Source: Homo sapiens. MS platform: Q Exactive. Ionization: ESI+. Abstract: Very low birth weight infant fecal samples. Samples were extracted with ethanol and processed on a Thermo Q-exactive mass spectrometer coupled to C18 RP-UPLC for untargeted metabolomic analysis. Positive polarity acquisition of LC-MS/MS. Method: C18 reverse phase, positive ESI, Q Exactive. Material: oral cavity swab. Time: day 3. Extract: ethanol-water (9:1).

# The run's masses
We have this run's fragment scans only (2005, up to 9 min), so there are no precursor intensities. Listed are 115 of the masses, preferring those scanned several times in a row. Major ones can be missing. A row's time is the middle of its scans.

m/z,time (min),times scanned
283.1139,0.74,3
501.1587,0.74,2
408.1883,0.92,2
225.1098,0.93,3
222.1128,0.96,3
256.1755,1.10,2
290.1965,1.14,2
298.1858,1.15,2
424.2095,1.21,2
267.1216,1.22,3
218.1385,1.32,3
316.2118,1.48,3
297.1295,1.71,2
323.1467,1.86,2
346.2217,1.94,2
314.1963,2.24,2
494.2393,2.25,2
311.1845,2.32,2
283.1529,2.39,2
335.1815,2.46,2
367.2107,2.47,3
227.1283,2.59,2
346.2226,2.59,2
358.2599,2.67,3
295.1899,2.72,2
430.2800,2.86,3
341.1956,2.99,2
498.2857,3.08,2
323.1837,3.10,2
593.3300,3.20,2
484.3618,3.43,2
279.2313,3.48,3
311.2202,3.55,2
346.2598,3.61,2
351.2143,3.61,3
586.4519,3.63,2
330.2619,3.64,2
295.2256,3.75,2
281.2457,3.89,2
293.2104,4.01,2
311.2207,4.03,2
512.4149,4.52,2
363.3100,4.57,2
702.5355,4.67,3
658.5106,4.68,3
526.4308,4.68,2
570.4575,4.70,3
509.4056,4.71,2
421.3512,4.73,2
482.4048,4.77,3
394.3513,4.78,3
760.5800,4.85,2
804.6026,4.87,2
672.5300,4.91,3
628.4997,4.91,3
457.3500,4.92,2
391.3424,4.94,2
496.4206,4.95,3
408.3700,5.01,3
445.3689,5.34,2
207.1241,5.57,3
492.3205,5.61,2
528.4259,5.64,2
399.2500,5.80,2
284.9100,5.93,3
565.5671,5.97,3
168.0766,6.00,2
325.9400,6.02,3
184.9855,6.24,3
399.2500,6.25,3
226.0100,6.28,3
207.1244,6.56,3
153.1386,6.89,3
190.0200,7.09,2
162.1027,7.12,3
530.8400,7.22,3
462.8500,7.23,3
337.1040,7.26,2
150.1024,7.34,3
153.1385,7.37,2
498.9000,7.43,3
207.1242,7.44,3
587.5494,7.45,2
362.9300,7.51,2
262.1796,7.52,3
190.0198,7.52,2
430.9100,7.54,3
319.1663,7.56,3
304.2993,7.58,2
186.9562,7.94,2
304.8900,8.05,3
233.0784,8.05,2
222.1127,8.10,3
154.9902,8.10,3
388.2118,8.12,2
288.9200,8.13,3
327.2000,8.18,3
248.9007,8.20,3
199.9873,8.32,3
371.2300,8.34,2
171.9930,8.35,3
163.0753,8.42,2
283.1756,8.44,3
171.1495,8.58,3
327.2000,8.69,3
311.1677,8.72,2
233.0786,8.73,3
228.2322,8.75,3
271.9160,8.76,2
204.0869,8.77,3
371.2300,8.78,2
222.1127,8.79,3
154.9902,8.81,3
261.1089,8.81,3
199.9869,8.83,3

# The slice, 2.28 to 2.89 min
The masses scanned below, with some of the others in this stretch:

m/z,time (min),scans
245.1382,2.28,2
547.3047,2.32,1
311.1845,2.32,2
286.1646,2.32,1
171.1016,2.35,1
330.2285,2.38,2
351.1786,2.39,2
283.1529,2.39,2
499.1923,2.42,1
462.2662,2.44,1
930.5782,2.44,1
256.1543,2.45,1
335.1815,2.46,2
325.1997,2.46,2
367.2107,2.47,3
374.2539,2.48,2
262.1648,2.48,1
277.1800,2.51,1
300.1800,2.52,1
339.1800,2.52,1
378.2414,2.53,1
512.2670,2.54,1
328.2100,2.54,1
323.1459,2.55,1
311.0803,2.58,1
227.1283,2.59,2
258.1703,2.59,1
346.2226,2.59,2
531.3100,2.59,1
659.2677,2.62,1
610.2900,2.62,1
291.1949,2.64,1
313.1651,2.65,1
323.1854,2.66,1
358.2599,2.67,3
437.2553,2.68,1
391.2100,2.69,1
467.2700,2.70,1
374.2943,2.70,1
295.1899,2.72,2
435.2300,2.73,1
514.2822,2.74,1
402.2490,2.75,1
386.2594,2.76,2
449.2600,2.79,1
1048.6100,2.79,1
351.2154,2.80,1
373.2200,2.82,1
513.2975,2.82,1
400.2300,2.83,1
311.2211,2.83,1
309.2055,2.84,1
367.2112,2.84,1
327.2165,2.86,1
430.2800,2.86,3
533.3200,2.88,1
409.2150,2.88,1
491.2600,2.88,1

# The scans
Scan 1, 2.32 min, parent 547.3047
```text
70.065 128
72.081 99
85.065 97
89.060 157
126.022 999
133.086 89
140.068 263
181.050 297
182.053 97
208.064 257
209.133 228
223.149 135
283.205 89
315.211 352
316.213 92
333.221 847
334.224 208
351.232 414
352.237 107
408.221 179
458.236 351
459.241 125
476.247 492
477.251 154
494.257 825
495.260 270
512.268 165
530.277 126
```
Likely formula C26H43NO8S ([M+NH4]+, ion C26H47N2O8S+). Confidence 0.96. Class: Steroids and steroid derivatives.
Assigned peaks:
  530.277 C26H44NO8S+
  512.268 C26H42NO7S+
  494.257 C26H40NO6S+
  476.247 C26H38NO5S+
  458.236 C26H36NO4S+
  315.211 C16H31N2O2S+
  283.205 C20H27O+
  223.149 C17H19+
  208.064 C7H14NO4S+
  181.050 C9H9O4+
  133.086 C6H13O3+
  126.022 C2H8NO3S+
  89.060 C4H9O2+
  85.065 C5H9O+
  72.081 C4H10N+
  70.065 C4H8N+
Structure candidates for C26H43NO8S [M+NH4]+, most likely first:
  CC(C=CC(=O)NCCS(=O)(=O)O)C1CCC2C3C(O)C(O)C4CC(O)CCC4(C)C3CC(O)C12C: 22%
  something else: 78%

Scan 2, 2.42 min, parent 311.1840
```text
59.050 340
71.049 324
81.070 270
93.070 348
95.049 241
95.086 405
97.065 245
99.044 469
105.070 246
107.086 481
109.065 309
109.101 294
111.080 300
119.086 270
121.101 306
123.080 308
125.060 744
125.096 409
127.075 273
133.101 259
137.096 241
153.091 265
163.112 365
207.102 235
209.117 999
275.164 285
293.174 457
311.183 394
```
Composition C17H27O5+; not identified further. Another ion of the same compound would help confirm this. Confidence 0.96.
Assigned peaks:
  311.183 precursor
  293.174 C17H25O4+
  275.164 C17H23O3+
  209.117 C12H17O3+
  207.102 C12H15O3+
  163.112 C11H15O+
  153.091 C9H13O2+
  137.096 C9H13O+
  133.101 C10H13+
  127.075 C7H11O2+
  125.096 C8H13O+
  125.060 C7H9O2+
  123.080 C8H11O+
  121.101 C9H13+
  119.086 C9H11+
  111.080 C7H11O+
  109.101 C8H13+
  109.065 C7H9O+
  107.086 C8H11+
  105.070 C8H9+
  99.044 C5H7O2+
  97.065 C6H9O+
  95.086 C7H11+
  95.049 C6H7O+
  93.070 C7H9+
  81.070 C6H9+
  71.049 C4H7O+
  59.050 C3H7O+

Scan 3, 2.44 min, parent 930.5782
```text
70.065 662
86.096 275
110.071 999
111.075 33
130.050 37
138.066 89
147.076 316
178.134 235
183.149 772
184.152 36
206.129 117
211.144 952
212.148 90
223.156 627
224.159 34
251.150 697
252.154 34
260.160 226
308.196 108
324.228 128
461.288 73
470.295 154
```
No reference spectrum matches. No confident formula. Low-mass fragments fit 147.076 C5H11N2O3+, 138.066 C6H8N3O+, 86.096 C5H12N+, 70.065 C4H8N+. Commonly read as 86.096 (leucine or isoleucine immonium), 70.065 (proline immonium), though other structures fit.

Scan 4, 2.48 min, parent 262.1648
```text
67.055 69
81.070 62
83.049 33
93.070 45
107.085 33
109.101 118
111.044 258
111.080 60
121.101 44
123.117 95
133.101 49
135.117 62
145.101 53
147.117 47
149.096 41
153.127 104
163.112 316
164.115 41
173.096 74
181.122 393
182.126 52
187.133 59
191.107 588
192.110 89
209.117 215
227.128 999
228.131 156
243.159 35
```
Likely formula C12H20O5 ([M+NH4]+, ion C12H24NO5+). Confidence 0.99.
Assigned peaks:
  227.128 C12H19O4+
  209.117 C12H17O3+
  191.107 C12H15O2+
  187.133 C10H19O3+
  181.122 C11H17O2+
  173.096 C12H13O+
  163.112 C11H15O+
  153.127 C10H17O+
  149.096 C10H13O+
  147.117 C11H15+
  145.101 C11H13+
  135.117 C10H15+
  133.101 C10H13+
  123.117 C9H15+
  121.101 C9H13+
  111.080 C7H11O+
  111.044 C6H7O2+
  109.101 C8H13+
  93.070 C7H9+
  81.070 C6H9+
  67.055 C5H7+

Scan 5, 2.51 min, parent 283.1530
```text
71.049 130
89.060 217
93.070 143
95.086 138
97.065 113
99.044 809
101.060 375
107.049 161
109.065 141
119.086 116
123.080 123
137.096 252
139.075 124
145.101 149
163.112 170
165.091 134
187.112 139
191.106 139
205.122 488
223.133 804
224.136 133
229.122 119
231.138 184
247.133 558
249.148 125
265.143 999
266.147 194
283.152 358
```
Tentative composition C15H23O5+. Confidence 0.90.
Assigned peaks:
  283.152 precursor
  265.143 C15H21O4+
  247.133 C15H19O3+
  229.122 C15H17O2+
  223.133 C13H19O3+
  205.122 C13H17O2+
  191.106 C12H15O2+
  187.112 C13H15O+
  165.091 C10H13O2+
  163.112 C11H15O+
  145.101 C11H13+
  139.075 C8H11O2+
  137.096 C9H13O+
  123.080 C8H11O+
  119.086 C9H11+
  109.065 C7H9O+
  107.049 C7H7O+
  101.060 C5H9O2+
  99.044 C5H7O2+
  97.065 C6H9O+
  95.086 C7H11+
  93.070 C7H9+
  89.060 C4H9O2+
  71.049 C4H7O+

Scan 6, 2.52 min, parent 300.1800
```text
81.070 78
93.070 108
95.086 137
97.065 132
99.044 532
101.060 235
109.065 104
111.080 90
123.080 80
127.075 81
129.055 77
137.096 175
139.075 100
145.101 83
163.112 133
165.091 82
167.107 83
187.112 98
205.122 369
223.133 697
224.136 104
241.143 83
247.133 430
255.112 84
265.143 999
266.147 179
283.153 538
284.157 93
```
Likely formula C15H22O5 ([M+NH4]+, ion C15H26NO5+). Confidence 0.97.
Assigned peaks:
  283.153 C15H23O5+
  265.143 C15H21O4+
  247.133 C15H19O3+
  241.143 C13H21O4+
  223.133 C13H19O3+
  205.122 C13H17O2+
  187.112 C13H15O+
  167.107 C10H15O2+
  165.091 C10H13O2+
  163.112 C11H15O+
  145.101 C11H13+
  139.075 C8H11O2+
  137.096 C9H13O+
  129.055 C6H9O3+
  127.075 C7H11O2+
  123.080 C8H11O+
  111.080 C7H11O+
  109.065 C7H9O+
  101.060 C5H9O2+
  99.044 C5H7O2+
  97.065 C6H9O+
  95.086 C7H11+
  93.070 C7H9+
  81.070 C6H9+

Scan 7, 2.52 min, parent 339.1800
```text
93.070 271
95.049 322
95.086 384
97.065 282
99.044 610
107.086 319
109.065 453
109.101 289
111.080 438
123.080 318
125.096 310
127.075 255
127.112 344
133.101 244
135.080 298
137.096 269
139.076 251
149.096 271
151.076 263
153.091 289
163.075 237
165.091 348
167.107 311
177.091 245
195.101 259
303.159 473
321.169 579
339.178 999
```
Composition C18H27O6+; not identified further. Confidence 0.99.
Assigned peaks:
  339.178 precursor
  321.169 C18H25O5+
  303.159 C18H23O4+
  195.101 C11H15O3+
  177.091 C11H13O2+
  167.107 C10H15O2+
  165.091 C10H13O2+
  163.075 C10H11O2+
  153.091 C9H13O2+
  151.076 C9H11O2+
  149.096 C10H13O+
  139.076 C8H11O2+
  137.096 C9H13O+
  135.080 C9H11O+
  133.101 C10H13+
  127.112 C8H15O+
  127.075 C7H11O2+
  125.096 C8H13O+
  123.080 C8H11O+
  111.080 C7H11O+
  109.101 C8H13+
  109.065 C7H9O+
  107.086 C8H11+
  99.044 C5H7O2+
  97.065 C6H9O+
  95.086 C7H11+
  95.049 C6H7O+
  93.070 C7H9+

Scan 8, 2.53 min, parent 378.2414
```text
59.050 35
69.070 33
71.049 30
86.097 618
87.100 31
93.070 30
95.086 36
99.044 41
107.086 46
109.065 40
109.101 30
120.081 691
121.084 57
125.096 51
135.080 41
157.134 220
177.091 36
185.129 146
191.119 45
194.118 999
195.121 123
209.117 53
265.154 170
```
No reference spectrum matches. Ranked ion formulas (unconfirmed): C17H36N3O4S+, score 0.11. Low-mass fragments fit 120.081 C8H10N+, 86.097 C5H12N+. Commonly read as 120.081 (phenylalanine immonium), 86.097 (leucine or isoleucine immonium), though other structures fit.

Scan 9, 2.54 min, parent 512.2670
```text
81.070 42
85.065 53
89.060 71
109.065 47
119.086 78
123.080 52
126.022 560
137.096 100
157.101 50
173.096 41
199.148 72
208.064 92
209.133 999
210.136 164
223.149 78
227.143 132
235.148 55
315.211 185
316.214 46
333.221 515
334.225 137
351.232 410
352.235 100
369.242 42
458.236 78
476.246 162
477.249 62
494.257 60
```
Composition C26H42NO7S+; not identified further. Confidence 0.99. Class: Steroids and steroid derivatives.
Assigned peaks:
  494.257 C26H40NO6S+
  476.246 C26H38NO5S+
  458.236 C26H36NO4S+
  369.242 C24H33O3+
  351.232 C24H31O2+
  333.221 C24H29O+
  315.211 C24H27+
  235.148 C18H19+
  227.143 C16H19O+
  223.149 C17H19+
  209.133 C16H17+
  208.064 C7H14NO4S+
  199.148 C15H19+
  173.096 C12H13O+
  157.101 C12H13+
  137.096 C9H13O+
  126.022 C2H8NO3S+
  123.080 C8H11O+
  119.086 C9H11+
  109.065 C7H9O+
  85.065 C5H9O+
  81.070 C6H9+
Structure candidates for C26H41NO7S [M+H]+, most likely first:
  CC(CCC(=O)NCCS(=O)(=O)O)C1CCC2C3C(O)CC4=CC(=O)CCC4(C)C3CC(O)C12C (in silico): 8%
  CC(CCC(=O)NCCS(=O)(=O)O)C1CC(=O)C2=C3CCC4CC(O)CCC4(C)C3CC(O)C21C (in silico): 3%
  something else: 89%

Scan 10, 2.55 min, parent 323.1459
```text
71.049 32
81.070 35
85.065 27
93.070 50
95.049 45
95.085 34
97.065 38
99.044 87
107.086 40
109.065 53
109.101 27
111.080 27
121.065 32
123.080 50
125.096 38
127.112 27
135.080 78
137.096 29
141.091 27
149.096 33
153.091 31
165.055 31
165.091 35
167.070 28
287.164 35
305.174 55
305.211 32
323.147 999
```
Composition C15H24NaO6+; not identified further. Another ion of the same compound would help confirm this. Confidence 0.96.
Assigned peaks:
  323.147 precursor
  167.070 C9H11O3+
  165.091 C10H13O2+
  165.055 C9H9O3+
  153.091 C9H13O2+
  149.096 C10H13O+
  141.091 C8H13O2+
  137.096 C9H13O+
  135.080 C9H11O+
  127.112 C8H15O+
  125.096 C8H13O+
  123.080 C8H11O+
  121.065 C8H9O+
  111.080 C7H11O+
  109.101 C8H13+
  109.065 C7H9O+
  107.086 C8H11+
  99.044 C5H7O2+
  97.065 C6H9O+
  95.085 C7H11+
  95.049 C6H7O+
  93.070 C7H9+
  85.065 C5H9O+
  81.070 C6H9+
  71.049 C4H7O+

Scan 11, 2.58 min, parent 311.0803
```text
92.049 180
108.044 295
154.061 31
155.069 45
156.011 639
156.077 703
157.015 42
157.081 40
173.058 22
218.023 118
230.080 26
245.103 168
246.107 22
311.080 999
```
Neutral formula C12H14N4O4S ([M+H]+); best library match Sulfadimethoxine, SMILES Nc1ccc(S(=O)(=O)Nc2cc(OC)nc(OC)n2)cc1. The spectrum does not separate it from Sulfadoxine (COc1ncnc(NS(=O)(=O)c2ccc(N)cc2)c1OC). Belongs to Benzene and substituted derivatives.
Assigned peaks:
  311.080 precursor
  245.103 C12H13N4O2+
  218.023 C6H8N3O4S+
  156.077 C6H10N3O2+
  156.011 C6H6NO2S+
  154.061 C6H8N3O2+
  108.044 C6H6NO+
  92.049 C6H6N+

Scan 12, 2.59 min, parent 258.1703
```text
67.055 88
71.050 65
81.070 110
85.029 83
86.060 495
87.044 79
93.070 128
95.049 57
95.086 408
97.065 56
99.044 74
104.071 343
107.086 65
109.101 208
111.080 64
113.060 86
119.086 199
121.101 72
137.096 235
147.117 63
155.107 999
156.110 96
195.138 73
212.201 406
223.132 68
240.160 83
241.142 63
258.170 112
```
Likely formula C13H23NO4 ([M+H]+, ion C13H24NO4+). Confidence 0.84.
Assigned peaks:
  258.170 precursor
  240.160 C13H22NO3+
  223.132 C13H19O3+
  195.138 C12H19O2+
  155.107 C9H15O2+
  147.117 C11H15+
  137.096 C9H13O+
  121.101 C9H13+
  119.086 C9H11+
  113.060 C6H9O2+
  111.080 C7H11O+
  109.101 C8H13+
  107.086 C8H11+
  104.071 C4H10NO2+
  99.044 C5H7O2+
  97.065 C6H9O+
  95.086 C7H11+
  95.049 C6H7O+
  93.070 C7H9+
  87.044 C4H7O2+
  86.060 C4H8NO+
  85.029 C4H5O2+
  81.070 C6H9+
  71.050 C4H7O+
  67.055 C5H7+

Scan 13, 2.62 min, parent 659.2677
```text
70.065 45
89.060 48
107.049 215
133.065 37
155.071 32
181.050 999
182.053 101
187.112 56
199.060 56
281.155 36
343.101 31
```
Composition C34H43O13+; not identified further. Confidence 0.91.
Assigned peaks:
  199.060 C9H11O5+
  187.112 C13H15O+
  181.050 C9H9O4+
  107.049 C7H7O+
  89.060 C4H9O2+

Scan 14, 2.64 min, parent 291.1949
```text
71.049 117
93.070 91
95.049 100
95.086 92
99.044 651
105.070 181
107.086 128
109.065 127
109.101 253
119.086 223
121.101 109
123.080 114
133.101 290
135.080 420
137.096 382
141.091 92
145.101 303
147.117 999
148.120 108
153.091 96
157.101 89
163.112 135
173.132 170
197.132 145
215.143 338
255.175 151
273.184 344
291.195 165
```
Composition C18H27O3+; not identified further. Confidence 1.00.
Assigned peaks:
  291.195 precursor
  273.184 C18H25O2+
  255.175 C18H23O+
  215.143 C15H19O+
  197.132 C15H17+
  173.132 C13H17+
  163.112 C11H15O+
  157.101 C12H13+
  153.091 C9H13O2+
  147.117 C11H15+
  145.101 C11H13+
  141.091 C8H13O2+
  137.096 C9H13O+
  135.080 C9H11O+
  133.101 C10H13+
  123.080 C8H11O+
  121.101 C9H13+
  119.086 C9H11+
  109.101 C8H13+
  109.065 C7H9O+
  107.086 C8H11+
  105.070 C8H9+
  99.044 C5H7O2+
  95.086 C7H11+
  95.049 C6H7O+
  93.070 C7H9+
  71.049 C4H7O+

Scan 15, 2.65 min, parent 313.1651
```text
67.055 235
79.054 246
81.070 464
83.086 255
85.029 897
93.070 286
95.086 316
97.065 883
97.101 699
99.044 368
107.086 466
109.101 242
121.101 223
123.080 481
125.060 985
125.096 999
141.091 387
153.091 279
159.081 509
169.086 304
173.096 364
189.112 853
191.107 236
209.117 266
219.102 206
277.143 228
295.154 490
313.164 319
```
Tentative composition C16H25O6+. Confidence 0.56.
Assigned peaks:
  313.164 precursor
  295.154 C16H23O5+
  277.143 C16H21O4+
  219.102 C13H15O3+
  209.117 C12H17O3+
  191.107 C12H15O2+
  189.112 C9H17O4+
  169.086 C9H13O3+
  159.081 C11H11O+
  153.091 C9H13O2+
  141.091 C8H13O2+
  125.096 C8H13O+
  125.060 C7H9O2+
  123.080 C8H11O+
  121.101 C9H13+
  109.101 C8H13+
  107.086 C8H11+
  99.044 C5H7O2+
  97.101 C7H13+
  97.065 C6H9O+
  95.086 C7H11+
  93.070 C7H9+
  85.029 C4H5O2+
  83.086 C6H11+
  81.070 C6H9+
  79.054 C6H7+
  67.055 C5H7+

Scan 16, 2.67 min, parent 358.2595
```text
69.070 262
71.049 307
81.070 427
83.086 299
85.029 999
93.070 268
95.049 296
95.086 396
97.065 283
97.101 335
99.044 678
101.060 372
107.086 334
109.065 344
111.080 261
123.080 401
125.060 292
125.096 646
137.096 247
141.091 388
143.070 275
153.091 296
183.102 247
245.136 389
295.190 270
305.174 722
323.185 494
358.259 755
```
Tentative composition C19H36NO5+. Confidence 0.71.
Assigned peaks:
  358.259 precursor
  295.190 C17H27O4+
  183.102 C10H15O3+
  153.091 C9H13O2+
  143.070 C7H11O3+
  141.091 C8H13O2+
  137.096 C9H13O+
  125.096 C8H13O+
  125.060 C7H9O2+
  123.080 C8H11O+
  111.080 C7H11O+
  109.065 C7H9O+
  107.086 C8H11+
  101.060 C5H9O2+
  99.044 C5H7O2+
  97.101 C7H13+
  97.065 C6H9O+
  95.086 C7H11+
  95.049 C6H7O+
  93.070 C7H9+
  85.029 C4H5O2+
  83.086 C6H11+
  81.070 C6H9+
  71.049 C4H7O+
  69.070 C5H9+

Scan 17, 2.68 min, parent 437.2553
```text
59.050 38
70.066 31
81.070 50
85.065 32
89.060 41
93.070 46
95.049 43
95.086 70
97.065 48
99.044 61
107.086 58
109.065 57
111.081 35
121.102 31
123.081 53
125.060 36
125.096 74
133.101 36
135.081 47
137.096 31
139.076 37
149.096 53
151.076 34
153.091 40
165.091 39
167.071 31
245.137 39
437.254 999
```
Tentative composition C24H38NO4S+. What was isolated is the M+1 isotope of that ion. Confidence 0.63.

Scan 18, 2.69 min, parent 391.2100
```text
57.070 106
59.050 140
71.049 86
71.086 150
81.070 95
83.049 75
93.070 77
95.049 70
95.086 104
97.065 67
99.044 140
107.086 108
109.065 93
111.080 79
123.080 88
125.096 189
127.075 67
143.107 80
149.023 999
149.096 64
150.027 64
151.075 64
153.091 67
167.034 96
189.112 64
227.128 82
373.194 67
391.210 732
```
Tentative composition C20H32NaO6+. Confidence 0.67.
Assigned peaks:
  391.210 precursor
  227.128 C12H19O4+
  189.112 C9H17O4+
  167.034 C8H7O4+
  153.091 C9H13O2+
  151.075 C9H11O2+
  149.096 C10H13O+
  149.023 C8H5O3+
  143.107 C8H15O2+
  127.075 C7H11O2+
  125.096 C8H13O+
  123.080 C8H11O+
  111.080 C7H11O+
  109.065 C7H9O+
  107.086 C8H11+
  99.044 C5H7O2+
  97.065 C6H9O+
  95.086 C7H11+
  95.049 C6H7O+
  93.070 C7H9+
  83.049 C5H7O+
  81.070 C6H9+
  71.086 C5H11+
  71.049 C4H7O+
  59.050 C3H7O+
  57.070 C4H9+

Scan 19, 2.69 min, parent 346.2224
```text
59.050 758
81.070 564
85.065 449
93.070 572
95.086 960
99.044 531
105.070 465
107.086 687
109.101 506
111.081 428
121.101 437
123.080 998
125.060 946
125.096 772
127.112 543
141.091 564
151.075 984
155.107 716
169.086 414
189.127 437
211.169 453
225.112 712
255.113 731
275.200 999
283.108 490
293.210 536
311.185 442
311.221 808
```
Tentative composition C17H32NO6+. A better scan would help confirm this. Confidence 0.78.
Assigned peaks:
  311.185 C17H27O5+
  211.169 C13H23O2+
  189.127 C13H17O+
  169.086 C9H13O3+
  155.107 C9H15O2+
  151.075 C9H11O2+
  141.091 C8H13O2+
  127.112 C8H15O+
  125.096 C8H13O+
  125.060 C7H9O2+
  123.080 C8H11O+
  121.101 C9H13+
  111.081 C7H11O+
  109.101 C8H13+
  107.086 C8H11+
  105.070 C8H9+
  99.044 C5H7O2+
  95.086 C7H11+
  93.070 C7H9+
  85.065 C5H9O+
  81.070 C6H9+
  59.050 C3H7O+

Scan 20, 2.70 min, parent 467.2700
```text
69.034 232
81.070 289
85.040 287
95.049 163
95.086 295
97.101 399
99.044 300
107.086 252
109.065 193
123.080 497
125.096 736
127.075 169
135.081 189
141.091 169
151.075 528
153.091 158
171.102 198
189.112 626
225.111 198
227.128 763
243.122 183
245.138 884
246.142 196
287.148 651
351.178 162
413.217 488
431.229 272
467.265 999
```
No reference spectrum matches. No confident formula. Low-mass fragments fit 171.102 C9H15O3+, 135.081 C9H11O+, 109.065 C7H9O+, 107.086 C8H11+, 97.101 C7H13+, 95.086 C7H11+, 95.049 C6H7O+, 85.040 C3H5N2O+, 81.070 C6H9+, 69.034 C4H5O+.

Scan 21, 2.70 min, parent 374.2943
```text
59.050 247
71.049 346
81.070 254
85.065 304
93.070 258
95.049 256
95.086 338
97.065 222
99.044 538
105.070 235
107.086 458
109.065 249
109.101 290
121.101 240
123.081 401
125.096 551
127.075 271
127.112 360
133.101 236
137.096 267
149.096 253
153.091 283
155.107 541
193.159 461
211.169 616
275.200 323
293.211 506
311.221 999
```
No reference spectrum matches. No confident formula. Low-mass fragments fit 155.107 C9H15O2+, 149.096 C10H13O+, 133.101 C10H13+, 121.101 C9H13+, 109.101 C8H13+, 109.065 C7H9O+, 107.086 C8H11+, 105.070 C8H9+, 95.086 C7H11+, 93.070 C7H9+, 85.065 C5H9O+, 81.070 C6H9+, 71.049 C4H7O+, 59.050 C3H7O+.

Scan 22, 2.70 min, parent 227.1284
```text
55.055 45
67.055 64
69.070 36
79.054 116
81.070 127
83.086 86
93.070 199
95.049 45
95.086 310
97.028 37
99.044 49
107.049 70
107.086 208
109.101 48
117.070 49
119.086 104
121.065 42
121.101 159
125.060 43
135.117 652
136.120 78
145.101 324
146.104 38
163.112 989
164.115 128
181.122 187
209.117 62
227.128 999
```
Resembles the [M+H]+ spectrum of Dodecanedioic acid (O=C(O)CCCCCCCCCCC(=O)O, m/z 231.1591); the precursor differs by -H4. Formula C12H18O4, [M+H]+. Treat the relationship as a lead only.
Assigned peaks:
  227.128 precursor
  209.117 C12H17O3+
  181.122 C11H17O2+
  163.112 C11H15O+
  145.101 C11H13+
  135.117 C10H15+
  125.060 C7H9O2+
  121.101 C9H13+
  121.065 C8H9O+
  119.086 C9H11+
  117.070 C9H9+
  109.101 C8H13+
  107.086 C8H11+
  107.049 C7H7O+
  97.028 C5H5O2+
  95.086 C7H11+
  95.049 C6H7O+
  93.070 C7H9+
  83.086 C6H11+
  81.070 C6H9+
  79.054 C6H7+
  69.070 C5H9+
  67.055 C5H7+
  55.055 C4H7+

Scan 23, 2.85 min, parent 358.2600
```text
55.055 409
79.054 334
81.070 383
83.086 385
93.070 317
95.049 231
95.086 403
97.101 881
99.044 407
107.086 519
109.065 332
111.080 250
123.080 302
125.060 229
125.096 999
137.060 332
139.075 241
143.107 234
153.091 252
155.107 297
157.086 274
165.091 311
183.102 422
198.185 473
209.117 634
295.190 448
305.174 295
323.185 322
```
Composition C19H36NO5+; not identified further. Confidence 0.93.
Assigned peaks:
  295.190 C17H27O4+
  198.185 C12H24NO+
  183.102 C10H15O3+
  165.091 C10H13O2+
  157.086 C8H13O3+
  155.107 C9H15O2+
  153.091 C9H13O2+
  143.107 C8H15O2+
  139.075 C8H11O2+
  137.060 C8H9O2+
  125.096 C8H13O+
  125.060 C7H9O2+
  123.080 C8H11O+
  111.080 C7H11O+
  109.065 C7H9O+
  107.086 C8H11+
  99.044 C5H7O2+
  97.101 C7H13+
  95.086 C7H11+
  95.049 C6H7O+
  93.070 C7H9+
  83.086 C6H11+
  81.070 C6H9+
  79.054 C6H7+
  55.055 C4H7+

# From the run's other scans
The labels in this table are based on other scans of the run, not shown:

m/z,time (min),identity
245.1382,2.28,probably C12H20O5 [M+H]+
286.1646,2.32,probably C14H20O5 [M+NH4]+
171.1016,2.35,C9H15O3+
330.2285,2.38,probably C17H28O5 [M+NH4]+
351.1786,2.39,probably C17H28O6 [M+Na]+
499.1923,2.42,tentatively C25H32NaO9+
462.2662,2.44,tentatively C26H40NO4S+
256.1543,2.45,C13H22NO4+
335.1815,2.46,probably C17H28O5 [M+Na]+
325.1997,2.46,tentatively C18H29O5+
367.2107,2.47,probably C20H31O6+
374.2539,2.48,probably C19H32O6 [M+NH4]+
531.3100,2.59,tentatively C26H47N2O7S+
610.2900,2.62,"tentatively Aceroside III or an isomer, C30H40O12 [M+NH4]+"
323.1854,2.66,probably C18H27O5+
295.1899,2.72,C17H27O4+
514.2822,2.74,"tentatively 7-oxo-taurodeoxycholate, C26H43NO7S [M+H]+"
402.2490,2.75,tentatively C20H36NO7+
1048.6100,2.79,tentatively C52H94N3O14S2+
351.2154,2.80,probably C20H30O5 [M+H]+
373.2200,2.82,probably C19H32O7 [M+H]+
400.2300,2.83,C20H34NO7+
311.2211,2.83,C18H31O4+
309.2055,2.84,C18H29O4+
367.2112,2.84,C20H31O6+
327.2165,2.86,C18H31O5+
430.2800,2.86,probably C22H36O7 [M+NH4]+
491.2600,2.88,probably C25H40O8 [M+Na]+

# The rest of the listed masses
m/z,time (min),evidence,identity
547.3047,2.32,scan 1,probably C26H43NO8S [M+NH4]+
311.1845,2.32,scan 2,probably C17H27O5+
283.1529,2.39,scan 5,tentatively C15H23O5+
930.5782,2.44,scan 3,unknown
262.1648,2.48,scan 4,probably C12H20O5 [M+NH4]+
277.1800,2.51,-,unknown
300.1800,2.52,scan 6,probably C15H22O5 [M+NH4]+
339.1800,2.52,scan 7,C18H27O6+
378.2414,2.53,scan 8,unknown
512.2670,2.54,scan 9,C26H42NO7S+
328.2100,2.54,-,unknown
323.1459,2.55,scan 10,probably C15H24NaO6+
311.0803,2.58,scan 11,"putatively Sulfadimethoxine or an isomer, C12H14N4O4S [M+H]+, often an added standard"
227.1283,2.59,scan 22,probably C12H18O4 [M+H]+
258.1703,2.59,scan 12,probably C13H23NO4 [M+H]+
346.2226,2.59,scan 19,tentatively C17H32NO6+
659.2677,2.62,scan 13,C34H43O13+
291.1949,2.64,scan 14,C18H27O3+
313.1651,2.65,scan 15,tentatively C16H25O6+
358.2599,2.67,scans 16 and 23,tentatively C19H36NO5+
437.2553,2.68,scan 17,perhaps an isotope peak of C24H38NO4S+
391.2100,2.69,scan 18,tentatively C20H32NaO6+
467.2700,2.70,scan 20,unknown
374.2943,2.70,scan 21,unknown
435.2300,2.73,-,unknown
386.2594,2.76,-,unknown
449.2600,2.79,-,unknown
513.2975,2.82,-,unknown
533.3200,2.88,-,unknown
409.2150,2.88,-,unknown